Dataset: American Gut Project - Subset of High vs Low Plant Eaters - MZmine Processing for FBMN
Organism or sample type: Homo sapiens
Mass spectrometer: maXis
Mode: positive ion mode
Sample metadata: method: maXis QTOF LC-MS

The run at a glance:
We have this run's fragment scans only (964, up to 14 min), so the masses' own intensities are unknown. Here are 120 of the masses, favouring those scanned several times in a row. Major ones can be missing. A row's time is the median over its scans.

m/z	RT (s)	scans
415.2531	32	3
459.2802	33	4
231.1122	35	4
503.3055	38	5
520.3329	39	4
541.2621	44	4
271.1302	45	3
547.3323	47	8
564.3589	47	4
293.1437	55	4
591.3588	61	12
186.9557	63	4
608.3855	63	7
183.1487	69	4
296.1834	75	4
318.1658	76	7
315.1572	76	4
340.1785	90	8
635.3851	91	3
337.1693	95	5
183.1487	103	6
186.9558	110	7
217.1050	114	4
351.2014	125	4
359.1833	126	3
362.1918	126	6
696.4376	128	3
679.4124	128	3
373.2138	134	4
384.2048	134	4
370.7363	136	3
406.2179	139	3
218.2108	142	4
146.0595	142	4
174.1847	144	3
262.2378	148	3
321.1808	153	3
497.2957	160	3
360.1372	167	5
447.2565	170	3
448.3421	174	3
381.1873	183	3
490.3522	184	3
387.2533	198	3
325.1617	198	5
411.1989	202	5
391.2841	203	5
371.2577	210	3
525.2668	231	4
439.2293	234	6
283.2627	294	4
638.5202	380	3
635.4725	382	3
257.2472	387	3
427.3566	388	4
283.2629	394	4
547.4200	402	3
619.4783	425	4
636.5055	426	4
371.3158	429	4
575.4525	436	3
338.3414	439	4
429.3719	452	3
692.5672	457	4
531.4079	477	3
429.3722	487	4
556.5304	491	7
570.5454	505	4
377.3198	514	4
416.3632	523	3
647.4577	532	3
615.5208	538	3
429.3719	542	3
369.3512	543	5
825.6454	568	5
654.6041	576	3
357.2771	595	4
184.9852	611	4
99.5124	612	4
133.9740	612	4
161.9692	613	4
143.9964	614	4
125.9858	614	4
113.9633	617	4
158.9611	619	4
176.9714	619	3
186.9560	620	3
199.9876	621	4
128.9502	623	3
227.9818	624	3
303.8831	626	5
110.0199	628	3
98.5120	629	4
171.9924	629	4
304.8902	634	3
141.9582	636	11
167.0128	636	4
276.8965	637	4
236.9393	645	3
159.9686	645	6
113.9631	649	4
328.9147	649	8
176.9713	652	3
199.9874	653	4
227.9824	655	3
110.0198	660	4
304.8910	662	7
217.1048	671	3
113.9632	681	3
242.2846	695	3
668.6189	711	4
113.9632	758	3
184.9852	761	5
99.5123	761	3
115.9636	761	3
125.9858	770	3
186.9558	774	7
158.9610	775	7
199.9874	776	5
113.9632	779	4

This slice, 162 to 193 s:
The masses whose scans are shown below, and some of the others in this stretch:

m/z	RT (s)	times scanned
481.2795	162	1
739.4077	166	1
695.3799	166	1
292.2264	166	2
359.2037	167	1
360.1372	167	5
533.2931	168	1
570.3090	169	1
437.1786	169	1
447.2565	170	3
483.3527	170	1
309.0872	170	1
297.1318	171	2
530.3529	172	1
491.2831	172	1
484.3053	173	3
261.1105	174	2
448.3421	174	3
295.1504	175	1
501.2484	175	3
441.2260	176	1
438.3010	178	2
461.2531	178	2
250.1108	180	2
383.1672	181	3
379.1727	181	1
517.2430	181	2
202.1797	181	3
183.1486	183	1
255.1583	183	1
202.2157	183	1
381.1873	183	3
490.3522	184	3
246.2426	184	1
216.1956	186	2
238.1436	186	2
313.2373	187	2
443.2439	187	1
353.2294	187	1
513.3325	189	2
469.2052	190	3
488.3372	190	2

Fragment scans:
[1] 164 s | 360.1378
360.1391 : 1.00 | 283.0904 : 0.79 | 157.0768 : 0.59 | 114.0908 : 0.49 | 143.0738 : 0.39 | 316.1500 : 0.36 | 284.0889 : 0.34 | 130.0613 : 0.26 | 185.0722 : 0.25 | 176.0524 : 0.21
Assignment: Best ion formula, uncertain: C18H22N3O3S+.
Annotated peaks:
  360.1391 C18H22N3O3S+ precursor
  283.0904 C16H15N2OS+ (C2H7NO2 lost)
  176.0524 C10H10NS+
  130.0613 C4H8N3O2+
  114.0908 C6H12NO+

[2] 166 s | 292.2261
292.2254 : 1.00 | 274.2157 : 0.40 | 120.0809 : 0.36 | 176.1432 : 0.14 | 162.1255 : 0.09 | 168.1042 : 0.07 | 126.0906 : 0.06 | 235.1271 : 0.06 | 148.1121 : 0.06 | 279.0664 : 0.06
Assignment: Likely formula C18H29NO2 ([M+H]+, ion C18H30NO2+).
Annotated peaks:
  292.2254 C18H30NO2+ precursor
  274.2157 C18H28NO+ (H2O lost)
  176.1432 C12H18N+
  148.1121 C10H14N+
  126.0906 C7H12NO+
  120.0809 C8H10N+

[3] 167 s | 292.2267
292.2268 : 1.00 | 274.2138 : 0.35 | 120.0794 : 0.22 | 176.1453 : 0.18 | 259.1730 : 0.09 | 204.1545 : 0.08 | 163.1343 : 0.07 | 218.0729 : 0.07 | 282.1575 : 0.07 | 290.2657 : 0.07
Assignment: The ion is C18H30NO2+.

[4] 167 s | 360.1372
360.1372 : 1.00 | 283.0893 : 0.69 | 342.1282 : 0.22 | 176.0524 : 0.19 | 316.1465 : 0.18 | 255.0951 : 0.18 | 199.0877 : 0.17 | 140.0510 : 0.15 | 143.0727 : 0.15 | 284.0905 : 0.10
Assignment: Likely formula C18H21N3O3S ([M+H]+, ion C18H22N3O3S+).
Annotated peaks:
  360.1372 C18H22N3O3S+ precursor
  316.1465 C17H22N3OS+ (CO2 lost)
  283.0893 C16H15N2OS+ (C2H7NO2 lost)
  255.0951 C15H15N2S+
  176.0524 C10H10NS+
  143.0727 C10H9N+•

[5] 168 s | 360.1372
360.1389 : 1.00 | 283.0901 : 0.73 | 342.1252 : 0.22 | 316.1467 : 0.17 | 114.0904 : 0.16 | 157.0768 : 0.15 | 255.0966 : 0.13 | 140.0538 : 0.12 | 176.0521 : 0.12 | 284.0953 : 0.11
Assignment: Likely formula C18H21N3O3S ([M+H]+, ion C18H22N3O3S+).
Annotated peaks:
  360.1389 C18H22N3O3S+ precursor
  342.1252 C18H20N3O2S+ (H2O lost)
  316.1467 C17H22N3OS+ (CO2 lost)
  283.0901 C16H15N2OS+ (C2H7NO2 lost)
  176.0521 C10H10NS+
  114.0904 C6H12NO+

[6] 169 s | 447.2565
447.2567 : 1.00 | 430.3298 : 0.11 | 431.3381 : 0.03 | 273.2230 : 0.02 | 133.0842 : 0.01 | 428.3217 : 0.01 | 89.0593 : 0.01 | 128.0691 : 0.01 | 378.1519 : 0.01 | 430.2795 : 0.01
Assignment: Low-mass fragments fit 89.0593 C4H9O2+.

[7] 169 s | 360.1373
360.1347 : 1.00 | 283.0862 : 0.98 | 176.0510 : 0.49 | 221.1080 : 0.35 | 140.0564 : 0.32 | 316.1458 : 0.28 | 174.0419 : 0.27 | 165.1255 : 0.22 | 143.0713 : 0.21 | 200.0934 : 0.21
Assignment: The ion is C18H22N3O3S+. This scan alone may not settle the call.

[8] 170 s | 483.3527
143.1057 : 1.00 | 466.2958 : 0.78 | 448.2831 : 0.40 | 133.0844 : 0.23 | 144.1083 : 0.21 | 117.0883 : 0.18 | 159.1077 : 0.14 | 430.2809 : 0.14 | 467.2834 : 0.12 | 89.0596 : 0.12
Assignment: Best ion formula, uncertain: C24H51O9+. This scan alone may not settle the call. Some main peaks are unassigned, so the spectrum may be mixed.

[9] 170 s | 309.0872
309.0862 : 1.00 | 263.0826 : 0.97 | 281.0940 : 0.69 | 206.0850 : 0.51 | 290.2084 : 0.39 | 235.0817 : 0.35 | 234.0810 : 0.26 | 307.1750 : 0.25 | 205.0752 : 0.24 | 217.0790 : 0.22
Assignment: The ion is C17H13N2O4+. This scan alone may not settle the call.

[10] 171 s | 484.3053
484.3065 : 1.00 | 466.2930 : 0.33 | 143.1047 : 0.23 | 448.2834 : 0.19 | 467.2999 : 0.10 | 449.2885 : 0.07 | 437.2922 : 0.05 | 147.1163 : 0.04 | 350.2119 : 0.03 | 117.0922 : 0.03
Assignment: Best ion formula, uncertain: C29H42NO5+.
Annotated peaks:
  484.3065 C29H42NO5+ precursor
  467.2999 C29H41NO4+•
  466.2930 C29H40NO4+ (H2O lost)
  448.2834 C29H38NO3+ (2 H2O lost)
  437.2922 C28H39NO3+•
  350.2119 C23H28NO2+
  147.1163 C11H15+

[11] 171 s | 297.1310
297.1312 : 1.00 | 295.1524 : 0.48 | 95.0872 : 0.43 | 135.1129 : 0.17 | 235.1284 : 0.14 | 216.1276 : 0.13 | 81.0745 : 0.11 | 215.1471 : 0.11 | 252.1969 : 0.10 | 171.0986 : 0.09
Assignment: No annotation.

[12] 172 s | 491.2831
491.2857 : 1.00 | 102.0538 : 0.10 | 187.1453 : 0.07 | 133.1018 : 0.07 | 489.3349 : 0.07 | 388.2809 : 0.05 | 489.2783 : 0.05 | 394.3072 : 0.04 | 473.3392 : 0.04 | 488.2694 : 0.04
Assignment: Low-mass fragments fit 133.1018 C10H13+, 102.0538 C4H8NO2+.

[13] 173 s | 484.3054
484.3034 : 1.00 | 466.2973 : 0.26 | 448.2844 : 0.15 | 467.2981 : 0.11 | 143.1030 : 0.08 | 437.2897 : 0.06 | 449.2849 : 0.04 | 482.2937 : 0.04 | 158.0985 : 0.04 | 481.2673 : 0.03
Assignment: Best ion formula, uncertain: C29H42NO5+. This scan alone may not settle the call.

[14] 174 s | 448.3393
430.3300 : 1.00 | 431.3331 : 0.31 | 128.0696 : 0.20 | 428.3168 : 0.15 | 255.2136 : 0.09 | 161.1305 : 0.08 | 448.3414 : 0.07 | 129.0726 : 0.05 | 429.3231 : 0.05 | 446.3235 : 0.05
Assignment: The ion is C27H46NO4+.
Annotated peaks:
  448.3414 C27H46NO4+ precursor
  430.3300 C27H44NO3+ (H2O lost)
  128.0696 C6H10NO2+

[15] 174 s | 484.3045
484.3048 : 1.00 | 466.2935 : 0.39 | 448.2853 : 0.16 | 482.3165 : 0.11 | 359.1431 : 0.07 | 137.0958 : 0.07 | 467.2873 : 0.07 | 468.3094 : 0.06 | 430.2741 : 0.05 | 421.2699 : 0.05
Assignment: Best ion formula, uncertain: C29H42NO5+.
Candidates for C29H41NO5 [M+H]+, with the chance of each:
  norzoanthamine, C=C1CC(O)C2CC(=O)C3C(C)(CC45OC(=O)CC3(C)C4(C)CCC34CC(C)CC(CN35)O4)C2C1: 0.08
  CC1CC(=O)C2CC(=O)C3C(C)(CC45OC(=O)CC3(C)C4(C)CCC34CC(C)CC(CN35)O4)C2C1 (in silico): 0.04
  something else: 0.88
Annotated peaks:
  484.3048 C29H42NO5+ precursor
  466.2935 C29H40NO4+ (H2O lost)
  448.2853 C29H38NO3+ (2 H2O lost)
  430.2741 C29H36NO2+ (3 H2O lost)
  421.2699 C28H37O3+ (CH5NO2 lost)
  137.0958 C9H13O+

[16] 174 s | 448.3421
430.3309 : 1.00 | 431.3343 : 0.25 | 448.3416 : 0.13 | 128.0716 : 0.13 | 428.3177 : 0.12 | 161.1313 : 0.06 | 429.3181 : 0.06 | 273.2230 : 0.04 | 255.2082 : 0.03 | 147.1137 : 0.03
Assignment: The ion is C27H46NO4+. Likely class: Steroids and steroid derivatives. This scan alone may not settle the call.
Annotated peaks:
  448.3416 C27H46NO4+ precursor
  430.3309 C27H44NO3+ (H2O lost)
  161.1313 C12H17+

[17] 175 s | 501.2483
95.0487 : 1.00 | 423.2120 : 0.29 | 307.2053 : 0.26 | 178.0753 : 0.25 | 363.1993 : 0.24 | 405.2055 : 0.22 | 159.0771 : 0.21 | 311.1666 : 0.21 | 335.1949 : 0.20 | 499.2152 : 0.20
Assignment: Best ion formula, uncertain: C28H37O8+.

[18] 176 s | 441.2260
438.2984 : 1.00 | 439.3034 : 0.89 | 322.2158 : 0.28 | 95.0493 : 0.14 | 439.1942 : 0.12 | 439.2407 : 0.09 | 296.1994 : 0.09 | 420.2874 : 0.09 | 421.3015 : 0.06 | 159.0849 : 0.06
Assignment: Low-mass fragments fit 95.0493 C6H7O+.

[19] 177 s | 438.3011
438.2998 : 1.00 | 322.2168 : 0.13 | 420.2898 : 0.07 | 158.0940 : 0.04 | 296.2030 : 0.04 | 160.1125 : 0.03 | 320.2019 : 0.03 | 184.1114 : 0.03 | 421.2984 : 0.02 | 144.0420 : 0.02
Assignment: Losses from the precursor: H2O to 420.2898. Low-mass fragments fit 160.1125 C11H14N+.

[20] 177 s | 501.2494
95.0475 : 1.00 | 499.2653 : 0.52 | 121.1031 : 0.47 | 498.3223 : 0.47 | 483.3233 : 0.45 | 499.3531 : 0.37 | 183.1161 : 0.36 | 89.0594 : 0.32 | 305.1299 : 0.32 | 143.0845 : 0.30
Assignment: Best ion formula, uncertain: C28H37O8+. This scan alone may not settle the call. Some main peaks are unassigned, so the spectrum may be mixed.

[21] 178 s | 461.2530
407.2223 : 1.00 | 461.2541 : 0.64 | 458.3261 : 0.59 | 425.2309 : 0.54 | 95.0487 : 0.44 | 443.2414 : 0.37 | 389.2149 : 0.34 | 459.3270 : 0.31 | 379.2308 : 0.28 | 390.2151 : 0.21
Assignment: The ion is C26H37O7+.
Annotated peaks:
  461.2541 C26H37O7+ precursor
  443.2414 C26H35O6+ (H2O lost)
  425.2309 C26H33O5+ (2 H2O lost)
  407.2223 C26H31O4+ (3 H2O lost)
  390.2151 C26H30O3+•
  95.0487 C6H7O+

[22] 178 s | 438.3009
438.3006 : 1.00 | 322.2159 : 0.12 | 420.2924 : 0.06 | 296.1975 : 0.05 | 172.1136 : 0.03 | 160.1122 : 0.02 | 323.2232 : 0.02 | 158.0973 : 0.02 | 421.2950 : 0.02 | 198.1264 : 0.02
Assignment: Low-mass fragments fit 160.1122 C11H14N+.

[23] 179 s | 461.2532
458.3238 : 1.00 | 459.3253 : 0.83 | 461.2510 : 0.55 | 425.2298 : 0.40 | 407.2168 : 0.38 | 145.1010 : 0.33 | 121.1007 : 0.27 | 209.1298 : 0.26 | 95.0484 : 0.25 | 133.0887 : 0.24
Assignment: Best ion formula, uncertain: C26H37O7+. This scan alone may not settle the call. Some main peaks are unassigned, so the spectrum may be mixed.

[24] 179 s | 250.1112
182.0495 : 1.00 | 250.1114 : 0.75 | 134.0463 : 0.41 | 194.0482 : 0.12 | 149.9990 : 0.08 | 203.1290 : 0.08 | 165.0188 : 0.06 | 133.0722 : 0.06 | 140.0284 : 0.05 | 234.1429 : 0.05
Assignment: Likely formula C11H15N5S ([M+H]+, ion C11H16N5S+).
Candidates for C11H15N5S [M+H]+, with the chance of each:
  N-(3-methylbut-2-enyl)-2-methylsulfanyl-7H-purin-6-amine, CSc1nc(NCC=C(C)C)c2[nH]cnc2n1: 0.34
  something else: 0.66
Annotated peaks:
  250.1114 C11H16N5S+ precursor
  203.1290 C11H15N4+ (HNS lost)
  194.0482 C7H8N5S+ (C4H8 lost)
  182.0495 C6H8N5S+ (C5H8 lost)
  134.0463 C5H4N5+

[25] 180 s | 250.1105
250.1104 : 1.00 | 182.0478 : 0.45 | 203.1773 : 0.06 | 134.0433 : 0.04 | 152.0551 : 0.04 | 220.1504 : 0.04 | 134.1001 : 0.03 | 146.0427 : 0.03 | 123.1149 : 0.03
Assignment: Likely formula C11H15N5S ([M+H]+, ion C11H16N5S+). This scan alone may not settle the call.
Candidates for C11H15N5S [M+H]+, with the chance of each:
  N-(3-methylbut-2-enyl)-2-methylsulfanyl-7H-purin-6-amine, CSc1nc(NCC=C(C)C)c2[nH]cnc2n1: 0.31
  something else: 0.69
Annotated peaks:
  250.1104 C11H16N5S+ precursor
  182.0478 C6H8N5S+ (C5H8 lost)

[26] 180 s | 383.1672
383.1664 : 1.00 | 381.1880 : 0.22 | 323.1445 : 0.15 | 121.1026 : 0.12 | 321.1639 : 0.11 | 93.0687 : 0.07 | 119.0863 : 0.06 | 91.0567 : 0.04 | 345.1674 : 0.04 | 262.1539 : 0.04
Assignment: Best ion formula, uncertain: C17H28NaO8+.

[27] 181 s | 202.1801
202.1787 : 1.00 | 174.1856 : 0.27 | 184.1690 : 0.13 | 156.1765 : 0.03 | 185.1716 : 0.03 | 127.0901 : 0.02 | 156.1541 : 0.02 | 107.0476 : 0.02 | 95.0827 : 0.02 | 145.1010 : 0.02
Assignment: Likely formula C11H23NO2 ([M+H]+, ion C11H24NO2+).
Annotated peaks:
  202.1787 C11H24NO2+ precursor
  184.1690 C11H22NO+ (H2O lost)
  174.1856 C10H24NO+ (CO lost)

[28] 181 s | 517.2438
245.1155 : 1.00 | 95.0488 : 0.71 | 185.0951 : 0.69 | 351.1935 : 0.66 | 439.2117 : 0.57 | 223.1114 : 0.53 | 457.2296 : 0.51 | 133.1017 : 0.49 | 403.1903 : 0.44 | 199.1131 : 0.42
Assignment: Best ion formula, uncertain: C28H37O9+.
Annotated peaks:
  439.2117 C26H31O6+ (C2H6O3 lost)
  403.1903 C26H27O4+
  351.1935 C23H27O3+
  245.1155 C15H17O3+
  223.1114 C16H15O+
  185.0951 C13H13O+
  133.1017 C10H13+
  95.0488 C6H7O+

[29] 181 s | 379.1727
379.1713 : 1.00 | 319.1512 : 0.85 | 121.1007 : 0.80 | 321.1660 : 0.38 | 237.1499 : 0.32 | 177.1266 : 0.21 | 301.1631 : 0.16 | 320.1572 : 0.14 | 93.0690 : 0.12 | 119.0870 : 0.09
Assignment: Likely formula C18H28O7 ([M+Na]+, ion C18H28NaO7+).
Annotated peaks:
  379.1713 C18H28NaO7+ precursor
  321.1660 C16H26NaO5+ (C2H2O2 lost)
  319.1512 C16H24NaO5+ (C2H4O2 lost)
  177.1266 C12H17O+
  121.1007 C9H13+
  93.0690 C7H9+

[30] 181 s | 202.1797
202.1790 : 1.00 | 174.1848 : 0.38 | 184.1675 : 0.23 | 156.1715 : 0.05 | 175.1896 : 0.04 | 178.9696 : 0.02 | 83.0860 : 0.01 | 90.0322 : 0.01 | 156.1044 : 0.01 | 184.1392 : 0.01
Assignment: Likely formula C11H23NO2 ([M+H]+, ion C11H24NO2+). This scan alone may not settle the call.
Annotated peaks:
  202.1790 C11H24NO2+ precursor
  174.1848 C10H24NO+ (CO lost)

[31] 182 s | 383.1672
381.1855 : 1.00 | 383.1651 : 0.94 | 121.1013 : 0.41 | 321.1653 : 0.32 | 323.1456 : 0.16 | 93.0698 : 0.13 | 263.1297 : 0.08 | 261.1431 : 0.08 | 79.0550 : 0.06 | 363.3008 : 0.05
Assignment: Likely formula C17H28O8 ([M+Na]+, ion C17H28NaO8+).
Candidates for C17H28O8 [M+Na]+, with the chance of each:
  4,6,8-triacetyloxynonan-2-yl acetate, CC(=O)OC(C)CC(CC(CC(C)OC(C)=O)OC(C)=O)OC(C)=O: 0.25
  [5-acetyloxy-3,3-bis(2-acetyloxyethyl)pentyl] acetate, CC(=O)OCCC(CCOC(C)=O)(CCOC(C)=O)CCOC(C)=O: 0.23
  [(2R,3R,4R,5S)-3,4,5-triacetyloxynonan-2-yl] acetate, CCCCC(OC(C)=O)C(OC(C)=O)C(OC(C)=O)C(C)OC(C)=O: 0.08
  something else: 0.44
Annotated peaks:
  383.1651 C17H28NaO8+ precursor
  323.1456 C15H24NaO6+ (C2H4O2 lost)
  321.1653 C16H26NaO5+ (CH2O3 lost)
  121.1013 C9H13+
  93.0698 C7H9+
  79.0550 C6H7+

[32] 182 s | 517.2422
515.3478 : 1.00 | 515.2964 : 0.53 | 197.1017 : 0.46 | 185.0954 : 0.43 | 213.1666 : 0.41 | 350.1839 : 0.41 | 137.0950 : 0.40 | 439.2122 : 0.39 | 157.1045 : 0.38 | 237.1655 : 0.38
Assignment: No confident match or formula.

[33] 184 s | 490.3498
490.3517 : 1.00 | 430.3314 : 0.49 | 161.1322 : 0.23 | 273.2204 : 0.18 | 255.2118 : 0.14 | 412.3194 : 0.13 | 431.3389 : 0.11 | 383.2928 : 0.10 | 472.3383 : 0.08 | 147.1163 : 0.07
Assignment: Likely formula C29H47NO5 ([M+H]+, ion C29H48NO5+). Likely class: Steroids and steroid derivatives.
Candidates for C29H47NO5 [M+H]+, with the chance of each:
  CC(=O)OC1CC(CO)CNC12OC1CC3C4CCC5CC(O)CCC5(C)C4CCC3(C)C1C2C (in silico): 0.15
  CC(=O)OC1CCC2(C)C(CCC3C2CCC2(C)C3CC3OC4(NCC(CO)CC4O)C(C)C32)C1 (in silico): 0.03
  something else: 0.82
Annotated peaks:
  490.3517 C29H48NO5+ precursor
  472.3383 C29H46NO4+ (H2O lost)
  431.3389 C27H45NO3+•
  430.3314 C27H44NO3+ (C2H4O2 lost)
  412.3194 C27H42NO2+ (C2H6O3 lost)
  383.2928 C26H39O2+
  273.2204 C19H29O+
  161.1322 C12H17+
  147.1163 C11H15+

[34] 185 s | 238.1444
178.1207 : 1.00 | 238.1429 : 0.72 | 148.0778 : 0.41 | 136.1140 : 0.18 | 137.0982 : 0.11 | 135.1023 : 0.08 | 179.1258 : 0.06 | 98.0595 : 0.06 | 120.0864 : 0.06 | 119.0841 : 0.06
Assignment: The ion is C13H20NO3+. This scan alone may not settle the call. Some main peaks are unassigned, so the spectrum may be mixed.

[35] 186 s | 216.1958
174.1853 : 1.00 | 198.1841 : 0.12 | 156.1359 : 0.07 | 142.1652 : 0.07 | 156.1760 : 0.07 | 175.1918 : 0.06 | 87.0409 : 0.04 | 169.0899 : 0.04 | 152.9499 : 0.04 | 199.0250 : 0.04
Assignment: Losses from the precursor: H2O to 198.1841, C2H2O to 174.1853. Candidate ion formulas, none certain: C12H26NO2+, score 0.84. If right, neutral C12H25NO2, [M+H]+. Assuming C12H26NO2+: fragment formulas: 198.1841 C12H24NO+, 174.1853 C10H24NO+.

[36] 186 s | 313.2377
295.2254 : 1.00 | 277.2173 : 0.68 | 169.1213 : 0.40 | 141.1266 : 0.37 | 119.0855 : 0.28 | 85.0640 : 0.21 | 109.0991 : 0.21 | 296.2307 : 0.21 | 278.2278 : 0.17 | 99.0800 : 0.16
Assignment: Likely formula C18H32O4 ([M+H]+, ion C18H33O4+).
Annotated peaks:
  295.2254 C18H31O3+ (H2O lost)
  169.1213 C10H17O2+
  141.1266 C9H17O+
  119.0855 C9H11+
  99.0800 C6H11O+
  85.0640 C5H9O+

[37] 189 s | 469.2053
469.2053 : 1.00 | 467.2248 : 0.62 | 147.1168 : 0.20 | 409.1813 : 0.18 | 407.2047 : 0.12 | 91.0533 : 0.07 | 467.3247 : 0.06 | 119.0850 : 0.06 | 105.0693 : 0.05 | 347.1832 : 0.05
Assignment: Losses from the precursor: C2H4O2 to 409.1813. Low-mass fragments fit 147.1168 C11H15+, 119.0850 C9H11+, 105.0693 C8H9+, 91.0533 C7H7+.

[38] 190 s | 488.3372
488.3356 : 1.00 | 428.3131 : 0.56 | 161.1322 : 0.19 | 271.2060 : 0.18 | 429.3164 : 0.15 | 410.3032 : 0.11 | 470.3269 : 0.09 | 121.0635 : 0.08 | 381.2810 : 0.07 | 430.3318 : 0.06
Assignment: Likely formula C29H45NO5 ([M+H]+, ion C29H46NO5+).
Annotated peaks:
  488.3356 C29H46NO5+ precursor
  470.3269 C29H44NO4+ (H2O lost)
  430.3318 C27H44NO3+ (C2H2O2 lost)
  428.3131 C27H42NO3+ (C2H4O2 lost)
  410.3032 C27H40NO2+ (C2H6O3 lost)
  271.2060 C19H27O+
  161.1322 C12H17+
  121.0635 C8H9O+

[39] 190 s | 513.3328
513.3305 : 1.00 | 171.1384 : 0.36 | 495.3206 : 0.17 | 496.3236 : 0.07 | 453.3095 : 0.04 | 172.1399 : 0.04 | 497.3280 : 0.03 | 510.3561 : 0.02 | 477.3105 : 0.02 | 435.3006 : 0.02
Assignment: Best ion formula, uncertain: C30H45N2O5+.
Annotated peaks:
  513.3305 C30H45N2O5+ precursor
  495.3206 C30H43N2O4+ (H2O lost)
  477.3105 C30H41N2O3+ (2 H2O lost)
  453.3095 C28H41N2O3+ (C2H4O2 lost)
  435.3006 C28H39N2O2+ (C2H6O3 lost)
  171.1384 C10H19O2+

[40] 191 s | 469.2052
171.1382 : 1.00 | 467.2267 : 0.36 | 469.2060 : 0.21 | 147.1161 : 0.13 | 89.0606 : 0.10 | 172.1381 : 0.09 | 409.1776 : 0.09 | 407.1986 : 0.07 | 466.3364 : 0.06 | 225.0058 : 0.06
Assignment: Low-mass fragments fit 171.1382 C10H19O2+, 147.1161 C11H15+.

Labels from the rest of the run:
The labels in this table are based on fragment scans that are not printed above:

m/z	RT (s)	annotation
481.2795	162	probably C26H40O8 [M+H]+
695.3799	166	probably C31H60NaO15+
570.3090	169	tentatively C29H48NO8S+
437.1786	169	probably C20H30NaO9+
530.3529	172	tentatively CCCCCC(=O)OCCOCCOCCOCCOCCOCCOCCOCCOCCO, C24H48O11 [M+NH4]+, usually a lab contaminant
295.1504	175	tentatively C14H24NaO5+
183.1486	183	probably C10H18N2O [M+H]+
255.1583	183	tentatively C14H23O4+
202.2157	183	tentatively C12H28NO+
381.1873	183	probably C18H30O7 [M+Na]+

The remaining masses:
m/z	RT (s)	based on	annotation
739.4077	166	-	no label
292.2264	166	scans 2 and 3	probably C18H29NO2 [M+H]+
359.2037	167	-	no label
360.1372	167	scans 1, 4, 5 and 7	probably C18H21N3O3S [M+H]+
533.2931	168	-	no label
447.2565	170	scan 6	no label
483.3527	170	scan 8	tentatively C24H51O9+ (the spectrum may be mixed)
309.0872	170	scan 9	probably C17H13N2O4+
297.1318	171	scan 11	no label
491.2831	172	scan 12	no label
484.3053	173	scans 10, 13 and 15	tentatively C29H42NO5+
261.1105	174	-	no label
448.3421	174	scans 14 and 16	C27H46NO4+
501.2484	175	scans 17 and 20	tentatively C28H37O8+
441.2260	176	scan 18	no label
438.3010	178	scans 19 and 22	no label
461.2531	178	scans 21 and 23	C26H37O7+
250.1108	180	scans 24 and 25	probably C11H15N5S [M+H]+
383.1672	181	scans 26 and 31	probably C17H28O8 [M+Na]+
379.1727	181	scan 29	probably C18H28O7 [M+Na]+
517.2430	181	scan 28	tentatively C28H37O9+
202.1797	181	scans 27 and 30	probably C11H23NO2 [M+H]+
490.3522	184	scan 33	probably C29H47NO5 [M+H]+
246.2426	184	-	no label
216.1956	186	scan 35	no label
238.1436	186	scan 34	probably C13H20NO3+ (the spectrum may be mixed)
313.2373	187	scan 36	probably C18H32O4 [M+H]+
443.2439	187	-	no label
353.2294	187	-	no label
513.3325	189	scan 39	tentatively C30H45N2O5+
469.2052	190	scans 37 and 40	no label
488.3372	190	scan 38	probably C29H45NO5 [M+H]+